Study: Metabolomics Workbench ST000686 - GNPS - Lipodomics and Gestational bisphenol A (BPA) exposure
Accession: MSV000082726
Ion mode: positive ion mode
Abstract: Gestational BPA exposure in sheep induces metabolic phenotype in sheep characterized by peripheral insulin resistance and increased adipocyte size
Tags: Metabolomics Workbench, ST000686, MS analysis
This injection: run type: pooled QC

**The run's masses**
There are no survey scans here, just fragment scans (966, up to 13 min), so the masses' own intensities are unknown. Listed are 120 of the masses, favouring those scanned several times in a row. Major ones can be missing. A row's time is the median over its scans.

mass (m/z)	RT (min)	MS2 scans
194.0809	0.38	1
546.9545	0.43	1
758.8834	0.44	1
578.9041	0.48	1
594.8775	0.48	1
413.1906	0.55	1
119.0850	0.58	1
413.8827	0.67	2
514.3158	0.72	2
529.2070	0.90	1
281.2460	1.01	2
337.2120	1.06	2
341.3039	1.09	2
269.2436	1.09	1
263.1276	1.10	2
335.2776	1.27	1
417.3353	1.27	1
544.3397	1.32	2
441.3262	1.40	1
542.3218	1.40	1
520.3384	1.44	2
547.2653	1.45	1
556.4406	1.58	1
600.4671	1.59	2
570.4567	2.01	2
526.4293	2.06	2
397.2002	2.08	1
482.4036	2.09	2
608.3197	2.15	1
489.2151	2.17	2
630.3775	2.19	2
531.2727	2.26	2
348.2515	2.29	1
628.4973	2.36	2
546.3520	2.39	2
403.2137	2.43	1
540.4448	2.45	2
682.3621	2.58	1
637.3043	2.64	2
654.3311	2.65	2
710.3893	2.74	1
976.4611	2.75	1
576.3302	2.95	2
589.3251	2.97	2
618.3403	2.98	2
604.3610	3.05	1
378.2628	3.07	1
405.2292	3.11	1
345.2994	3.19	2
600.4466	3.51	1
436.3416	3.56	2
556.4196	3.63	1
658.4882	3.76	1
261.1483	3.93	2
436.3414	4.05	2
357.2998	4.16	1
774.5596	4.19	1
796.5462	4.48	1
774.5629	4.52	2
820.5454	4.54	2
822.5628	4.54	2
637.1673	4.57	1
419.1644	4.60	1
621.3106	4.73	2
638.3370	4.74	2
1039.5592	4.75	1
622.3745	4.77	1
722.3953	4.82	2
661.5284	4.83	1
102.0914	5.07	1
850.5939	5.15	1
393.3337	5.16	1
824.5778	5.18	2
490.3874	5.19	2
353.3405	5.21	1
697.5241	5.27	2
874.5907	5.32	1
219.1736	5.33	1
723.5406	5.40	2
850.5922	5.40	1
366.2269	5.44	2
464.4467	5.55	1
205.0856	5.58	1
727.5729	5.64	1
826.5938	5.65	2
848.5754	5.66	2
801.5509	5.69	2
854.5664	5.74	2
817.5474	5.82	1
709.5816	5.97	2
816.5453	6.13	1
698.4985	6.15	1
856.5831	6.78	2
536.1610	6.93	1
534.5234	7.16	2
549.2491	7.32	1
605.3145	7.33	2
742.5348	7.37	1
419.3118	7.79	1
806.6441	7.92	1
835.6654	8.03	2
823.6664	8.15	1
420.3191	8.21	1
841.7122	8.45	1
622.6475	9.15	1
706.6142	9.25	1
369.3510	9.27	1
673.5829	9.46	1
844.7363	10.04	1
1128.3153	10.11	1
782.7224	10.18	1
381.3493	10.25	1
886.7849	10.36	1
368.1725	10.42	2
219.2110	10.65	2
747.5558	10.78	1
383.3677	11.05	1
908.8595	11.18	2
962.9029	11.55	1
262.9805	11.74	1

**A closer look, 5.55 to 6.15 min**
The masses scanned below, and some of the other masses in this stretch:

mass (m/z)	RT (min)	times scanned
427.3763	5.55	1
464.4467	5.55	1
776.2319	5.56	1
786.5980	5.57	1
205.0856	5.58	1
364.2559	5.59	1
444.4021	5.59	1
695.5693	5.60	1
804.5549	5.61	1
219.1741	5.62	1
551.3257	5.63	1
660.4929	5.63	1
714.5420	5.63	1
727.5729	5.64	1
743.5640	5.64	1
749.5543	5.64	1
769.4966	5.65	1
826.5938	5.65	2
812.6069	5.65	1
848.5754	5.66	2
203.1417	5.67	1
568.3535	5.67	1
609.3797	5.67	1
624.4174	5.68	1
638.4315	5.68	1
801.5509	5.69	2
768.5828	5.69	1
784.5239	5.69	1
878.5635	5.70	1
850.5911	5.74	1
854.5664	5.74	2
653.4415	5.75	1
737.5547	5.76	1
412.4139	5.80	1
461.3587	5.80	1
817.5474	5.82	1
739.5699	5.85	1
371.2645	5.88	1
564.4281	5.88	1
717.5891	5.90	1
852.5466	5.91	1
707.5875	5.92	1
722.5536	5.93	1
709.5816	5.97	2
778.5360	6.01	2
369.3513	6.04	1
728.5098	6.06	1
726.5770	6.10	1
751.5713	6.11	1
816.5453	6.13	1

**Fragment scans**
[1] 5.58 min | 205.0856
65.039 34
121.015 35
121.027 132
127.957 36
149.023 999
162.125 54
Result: Ion formula C12H13O3+; adduct and structure open.
Assigned peaks:
m/z 121.027 C7H5O2+ (C5H8O lost)
m/z 149.023 C8H5O3+ (C4H8 lost)

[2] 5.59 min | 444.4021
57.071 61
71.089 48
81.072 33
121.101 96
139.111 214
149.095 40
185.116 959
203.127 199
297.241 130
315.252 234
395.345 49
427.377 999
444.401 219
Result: Likely formula C26H50O4 ([M+NH4]+, ion C26H54NO4+).
Assigned peaks:
m/z 121.101 C9H13+
m/z 139.111 C9H15O+
m/z 149.095 C10H13O+
m/z 185.116 C10H17O3+
m/z 203.127 C10H19O4+
m/z 315.252 C18H35O4+
m/z 427.377 C26H51O4+ (NH3 lost)
m/z 444.401 C26H54NO4+ (precursor)

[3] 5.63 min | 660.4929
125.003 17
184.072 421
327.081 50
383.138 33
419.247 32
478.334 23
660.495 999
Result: Lipid: PC O-28:2 (C36H70NO7P, [M+H]+).
Assigned peaks:
m/z 184.072 C5H15NO4P+
m/z 660.495 C36H71NO7P+ (precursor)

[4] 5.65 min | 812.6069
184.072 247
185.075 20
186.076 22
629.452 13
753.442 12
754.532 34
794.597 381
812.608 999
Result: Best ion formula, uncertain: C46H85NO8P+. What was isolated is the M+2 isotope of that ion.

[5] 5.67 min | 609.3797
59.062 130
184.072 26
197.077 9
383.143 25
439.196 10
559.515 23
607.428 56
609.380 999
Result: Best ion formula, uncertain: C36H54N2O4P+. Another ion of the same compound would help confirm this.

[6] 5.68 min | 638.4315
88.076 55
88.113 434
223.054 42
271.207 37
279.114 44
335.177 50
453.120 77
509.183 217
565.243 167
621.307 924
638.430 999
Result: Small ions: 88.113 C5H14N+, 88.076 C4H10NO+.

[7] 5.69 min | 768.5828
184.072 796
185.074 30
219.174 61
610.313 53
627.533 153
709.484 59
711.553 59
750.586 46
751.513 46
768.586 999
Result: Likely formula C44H82NO7P ([M+H]+, ion C44H83NO7P+).
Assigned peaks:
m/z 184.072 C5H15NO4P+
m/z 219.174 C15H23O+
m/z 627.533 C41H71O4+
m/z 768.586 C44H83NO7P+ (precursor)

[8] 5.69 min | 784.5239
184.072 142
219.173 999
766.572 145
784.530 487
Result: Likely formula C48H69N3O6 ([M+H]+, ion C48H70N3O6+).
Assigned peaks:
m/z 219.173 C15H23O+
m/z 784.530 C48H70N3O6+ (precursor)

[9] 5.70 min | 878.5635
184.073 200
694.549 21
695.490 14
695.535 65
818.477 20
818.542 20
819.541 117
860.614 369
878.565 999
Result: PC 44:12, C52H80NO8P, [M+H]+; phosphatidylcholine by its class-specific fragments.
Assigned peaks:
m/z 184.073 C5H15NO4P+
m/z 818.542 C50H77NO6P+ (C2H4O2 lost)
m/z 878.565 C52H81NO8P+ (precursor)

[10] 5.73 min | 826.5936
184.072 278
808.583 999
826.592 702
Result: Likely formula C46H84NO9P ([M+H]+, ion C46H85NO9P+). A better scan would help confirm this.
Assigned peaks:
m/z 184.072 C5H15NO4P+
m/z 808.583 C46H83NO8P+ (H2O lost)
m/z 826.592 C46H85NO9P+ (precursor)

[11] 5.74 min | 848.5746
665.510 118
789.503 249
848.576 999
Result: Comes out with scan 10, and together they fit one molecule, C46H84NO9P, as [M+H]+ there and [M+Na]+ here. That would make the ion C46H84NNaO9P+.
Assigned peaks:
m/z 789.503 C43H75NaO9P+ (C3H9N lost)
m/z 848.576 C46H84NNaO9P+ (precursor)

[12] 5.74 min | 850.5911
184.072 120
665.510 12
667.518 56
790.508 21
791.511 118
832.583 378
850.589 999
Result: Likely the lipid PC 40:6;O (C48H84NO9P, [M+H]+).
Assigned peaks:
m/z 184.072 C5H15NO4P+
m/z 832.583 C48H83NO8P+ (H2O lost)
m/z 850.589 C48H85NO9P+ (precursor)

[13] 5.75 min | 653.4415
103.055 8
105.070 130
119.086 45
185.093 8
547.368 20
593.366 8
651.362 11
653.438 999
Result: Best ion formula, uncertain: C40H61O7+. Another ion of the same compound would help confirm this.
Assigned peaks:
m/z 103.055 C8H7+
m/z 105.070 C8H9+
m/z 119.086 C9H11+
m/z 653.438 C40H61O7+ (precursor)

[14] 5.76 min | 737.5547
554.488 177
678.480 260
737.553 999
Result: Likely formula C40H79N2O6P ([M+Na]+, ion C40H79N2NaO6P+).
Assigned peaks:
m/z 678.480 C37H70NNaO6P+ (C3H9N lost)
m/z 737.553 C40H79N2NaO6P+ (precursor)

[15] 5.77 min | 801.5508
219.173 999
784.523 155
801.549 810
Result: Elutes with scan 8, and the two masses fit one molecule, C48H69N3O6, as [M+H]+ there and [M+NH4]+ here. Tentatively Irganox 3114, CC(C)(C)c1cc(Cn2c(=O)n(Cc3cc(C(C)(C)C)c(O)c(C(C)(C)C)c3)c(=O)n(Cc3cc(C(C)(C)C)c(O)c(C(C)(C)C)c3)c2=O)cc(C(C)(C)C)c1O (C48H69N3O6, [M+NH4]+).
Assigned peaks:
m/z 219.173 C15H23O+
m/z 784.523 C48H70N3O6+ (NH3 lost)
m/z 801.549 C48H73N4O6+ (precursor)
Possible structures for C48H69N3O6 [M+NH4]+ (probability):
Irganox 3114, CC(C)(C)c1cc(Cn2c(=O)n(Cc3cc(C(C)(C)C)c(O)c(C(C)(C)C)c3)c(=O)n(Cc3cc(C(C)(C)C)c(O)c(C(C)(C)C)c3)c2=O)cc(C(C)(C)C)c1O, p=0.65
something else, p=0.35

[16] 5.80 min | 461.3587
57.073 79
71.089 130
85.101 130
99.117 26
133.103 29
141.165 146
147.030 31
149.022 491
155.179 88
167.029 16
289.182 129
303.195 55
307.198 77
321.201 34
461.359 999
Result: Likely formula C29H48O4 ([M+H]+, ion C29H49O4+). A better scan would help confirm this.
Assigned peaks:
m/z 85.101 C6H13+
m/z 99.117 C7H15+
m/z 149.022 C8H5O3+
m/z 155.179 C11H23+
m/z 289.182 C18H25O3+
m/z 303.195 C19H27O3+
m/z 461.359 C29H49O4+ (precursor)
Possible structures for C29H48O4 [M+H]+ (probability):
CC(C)CCCCCCCCOC(=O)c1ccccc1C(=O)OCCCCCCCC(C)C, p=0.15
1-O-decyl 2-O-undecyl benzene-1,2-dicarboxylate, CCCCCCCCCCCOC(=O)c1ccccc1C(=O)OCCCCCCCCCC, p=0.07
CC(C)CCCCCCCCCCOC(=O)c1ccccc1C(=O)OCCCCCC(C)C, p=0.04
1-O-decyl 2-O-(9-methyldecyl) benzene-1,2-dicarboxylate, CCCCCCCCCCOC(=O)c1ccccc1C(=O)OCCCCCCCCC(C)C, p=0.04
2-O-(8-methylnonyl) 1-O-undecyl benzene-1,2-dicarboxylate, CCCCCCCCCCCOC(=O)c1ccccc1C(=O)OCCCCCCCC(C)C, p=0.03
something else, p=0.67

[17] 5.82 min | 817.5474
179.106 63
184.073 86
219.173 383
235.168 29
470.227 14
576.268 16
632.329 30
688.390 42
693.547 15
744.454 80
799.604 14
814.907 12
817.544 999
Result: Ion formula C48H73N4O7+; adduct and structure open.
Assigned peaks:
m/z 179.106 C11H15O2+
m/z 219.173 C15H23O+
m/z 235.168 C15H23O2+
m/z 576.268 C32H38N3O7+
m/z 632.329 C36H46N3O7+
m/z 688.390 C40H54N3O7+
m/z 744.454 C44H62N3O7+ (C4H11N lost)
m/z 817.544 C48H73N4O7+ (precursor)
Possible structures for C48H69N3O7 [M+NH4]+ (probability):
CC(C)(C)c1cc(Cn2c(=O)n(Cc3cc(C(C)(C)C)c(O)c(C(C)(C)C)c3)c(=O)n(Cc3cc(C(C)(C)C)c(O)c(C(C)(C)CO)c3)c2=O)cc(C(C)(C)C)c1O (in silico), p=0.08
CC(C)(C)c1cc(Cn2c(=O)n(Cc3cc(C(C)(C)C)c(O)c(C(C)(C)C)c3)c(=O)n(Cc3cc(C(C)(C)C)c(O)c(C(C)(C)C)c3O)c2=O)cc(C(C)(C)C)c1O (in silico), p=0.06
something else, p=0.86

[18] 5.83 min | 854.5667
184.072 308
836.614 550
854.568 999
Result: Best ion formula, uncertain: C50H81NO8P+. Another ion of the same compound would help confirm this.

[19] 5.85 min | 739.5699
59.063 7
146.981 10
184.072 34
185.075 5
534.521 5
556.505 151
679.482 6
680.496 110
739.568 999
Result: Likely formula C40H81N2O6P ([M+Na]+, ion C40H81N2NaO6P+).
Assigned peaks:
m/z 680.496 C37H72NNaO6P+ (C3H9N lost)
m/z 739.568 C40H81N2NaO6P+ (precursor)

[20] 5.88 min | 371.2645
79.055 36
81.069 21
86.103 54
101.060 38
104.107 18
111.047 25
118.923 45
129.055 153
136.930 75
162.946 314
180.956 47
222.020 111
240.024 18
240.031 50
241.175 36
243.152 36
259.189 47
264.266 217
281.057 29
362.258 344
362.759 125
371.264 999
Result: Small ions: 104.107 C5H14NO+, 79.055 C6H7+.

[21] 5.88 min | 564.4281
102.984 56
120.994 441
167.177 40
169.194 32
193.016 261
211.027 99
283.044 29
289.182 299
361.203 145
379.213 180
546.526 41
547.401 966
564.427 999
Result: [M+NH4]+ of C30H58O6S; a weak lead is Propanoic acid, 3,3'-sulfonylbis-, didodecyl ester, CCCCCCCCCCCCOC(=O)CCS(=O)(=O)CCC(=O)OCCCCCCCCCCCC or something close to it.
Assigned peaks:
m/z 102.984 C3H3O2S+
m/z 120.994 C3H5O3S+
m/z 167.177 C12H23+
m/z 193.016 C6H9O5S+
m/z 211.027 C6H11O6S+
m/z 289.182 C15H29O3S+
m/z 379.213 C18H35O6S+
m/z 547.401 C30H59O6S+ (NH3 lost)
m/z 564.427 C30H62NO6S+ (precursor)

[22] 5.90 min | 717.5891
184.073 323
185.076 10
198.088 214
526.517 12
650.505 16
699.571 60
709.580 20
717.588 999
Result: Elutes with scan 19, and together they fit one molecule, C40H81N2O6P, as [M+Na]+ there and [M+H]+ here. SM 35:1;O2, C40H81N2O6P, [M+H]+; sphingomyelin by its class-specific fragments.
Assigned peaks:
m/z 184.073 C5H15NO4P+
m/z 198.088 C6H17NO4P+
m/z 699.571 C40H80N2O5P+ (H2O lost)
m/z 717.588 C40H82N2O6P+ (precursor)

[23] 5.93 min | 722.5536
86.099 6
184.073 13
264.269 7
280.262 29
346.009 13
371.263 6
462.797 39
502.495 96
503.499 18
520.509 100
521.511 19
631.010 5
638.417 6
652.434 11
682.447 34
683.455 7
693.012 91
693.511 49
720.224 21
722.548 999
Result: Best ion formula, uncertain: C40H78NNaO6P+. Another ion of the same compound would help confirm this.
Assigned peaks:
m/z 264.269 C18H34N+
m/z 693.511 C39H75NaO6P+ (CH3N lost)
m/z 722.548 C40H78NNaO6P+ (precursor)

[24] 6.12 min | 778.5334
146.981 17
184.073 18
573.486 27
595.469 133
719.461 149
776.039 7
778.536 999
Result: Best ion formula, uncertain: C42H78NNaO8P+.
Assigned peaks:
m/z 146.981 C2H5NaO4P+
m/z 719.461 C39H69NaO8P+ (C3H9N lost)
m/z 778.536 C42H78NNaO8P+ (precursor)

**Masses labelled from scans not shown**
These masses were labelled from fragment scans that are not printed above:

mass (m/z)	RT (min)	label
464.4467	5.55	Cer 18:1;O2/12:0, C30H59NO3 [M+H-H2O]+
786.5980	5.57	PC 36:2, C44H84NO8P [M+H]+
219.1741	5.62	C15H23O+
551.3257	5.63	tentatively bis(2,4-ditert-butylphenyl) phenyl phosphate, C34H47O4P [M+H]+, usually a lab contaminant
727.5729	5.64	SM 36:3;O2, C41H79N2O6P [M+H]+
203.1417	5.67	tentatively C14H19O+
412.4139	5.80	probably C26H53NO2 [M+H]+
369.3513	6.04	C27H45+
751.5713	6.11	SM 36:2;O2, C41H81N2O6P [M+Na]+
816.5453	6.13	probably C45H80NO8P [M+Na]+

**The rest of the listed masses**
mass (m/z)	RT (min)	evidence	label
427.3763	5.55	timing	probably [M+H]+ of the molecule that gives 444.4021 (C26H50O4)
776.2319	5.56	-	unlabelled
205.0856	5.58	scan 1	C12H13O3+
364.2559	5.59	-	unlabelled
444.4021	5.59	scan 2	probably C26H50O4 [M+NH4]+
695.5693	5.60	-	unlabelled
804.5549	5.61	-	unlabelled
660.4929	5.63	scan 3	PC O-28:2, C36H70NO7P [M+H]+
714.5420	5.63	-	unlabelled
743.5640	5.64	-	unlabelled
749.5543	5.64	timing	probably [M+Na]+ of the molecule that gives 727.5729 (SM 36:3;O2)
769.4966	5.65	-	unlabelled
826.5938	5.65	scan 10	probably C46H84NO9P [M+H]+
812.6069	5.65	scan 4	perhaps an isotope peak of C46H85NO8P+
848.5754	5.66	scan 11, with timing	probably [M+Na]+ of the molecule that gives 826.5938 (C46H84NO9P)
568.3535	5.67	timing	probably [M+NH4]+ of the molecule that gives 551.3257 (tentatively bis(2,4-ditert-butylphenyl) phenyl phosphate), usually a lab contaminant
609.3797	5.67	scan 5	tentatively C36H54N2O4P+
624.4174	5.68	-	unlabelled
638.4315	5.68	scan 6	unlabelled
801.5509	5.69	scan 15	tentatively Irganox 3114, C48H69N3O6 [M+NH4]+, usually a lab contaminant
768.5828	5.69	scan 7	probably C44H82NO7P [M+H]+
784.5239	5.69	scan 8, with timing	probably [M+H]+ of the molecule that gives 801.5509 (tentatively Irganox 3114), usually a lab contaminant
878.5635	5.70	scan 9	PC 44:12, C52H80NO8P [M+H]+
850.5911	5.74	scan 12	likely PC 40:6;O, C48H84NO9P [M+H]+
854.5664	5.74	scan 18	tentatively C50H81NO8P+
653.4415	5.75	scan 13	tentatively C40H61O7+
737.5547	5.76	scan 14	probably C40H79N2O6P [M+Na]+
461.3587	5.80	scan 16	probably C29H48O4 [M+H]+
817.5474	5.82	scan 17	C48H73N4O7+
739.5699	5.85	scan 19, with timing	probably [M+Na]+ of the molecule that gives 717.5891 (SM 35:1;O2)
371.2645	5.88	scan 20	unlabelled
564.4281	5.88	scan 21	tentatively Propanoic acid, 3,3'-sulfonylbis-, didodecyl ester or an isomer, C30H58O6S [M+NH4]+, usually a lab contaminant
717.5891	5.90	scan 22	SM 35:1;O2, C40H81N2O6P [M+H]+
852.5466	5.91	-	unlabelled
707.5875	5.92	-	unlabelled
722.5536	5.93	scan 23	tentatively C40H78NNaO6P+
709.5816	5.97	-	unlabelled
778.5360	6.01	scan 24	tentatively C42H78NNaO8P+
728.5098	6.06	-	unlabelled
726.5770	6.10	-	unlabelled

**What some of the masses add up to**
- At 5.59 min, 2 masses probably come from one molecule, C26H50O4: 444.4021 [M+NH4]+ and 427.3763 [M+H]+.
- At 5.63 min, 2 masses probably come from one molecule, tentatively bis(2,4-ditert-butylphenyl) phenyl phosphate (C34H47O4P), usually a lab contaminant: 551.3257 [M+H]+ and 568.3535 [M+NH4]+.
- At 5.64 min, 2 masses probably come from one molecule, SM 36:3;O2 (C41H79N2O6P): 727.5729 [M+H]+ and 749.5543 [M+Na]+.
- At 5.65 min, 2 masses probably come from one molecule, C46H84NO9P: 826.5938 [M+H]+ and 848.5754 [M+Na]+.
- At 5.69 min, 2 masses probably come from one molecule, tentatively Irganox 3114 (C48H69N3O6), usually a lab contaminant: 801.5509 [M+NH4]+ and 784.5239 [M+H]+.
- At 5.90 min, 2 masses probably come from one molecule, SM 35:1;O2 (C40H81N2O6P): 717.5891 [M+H]+ and 739.5699 [M+Na]+.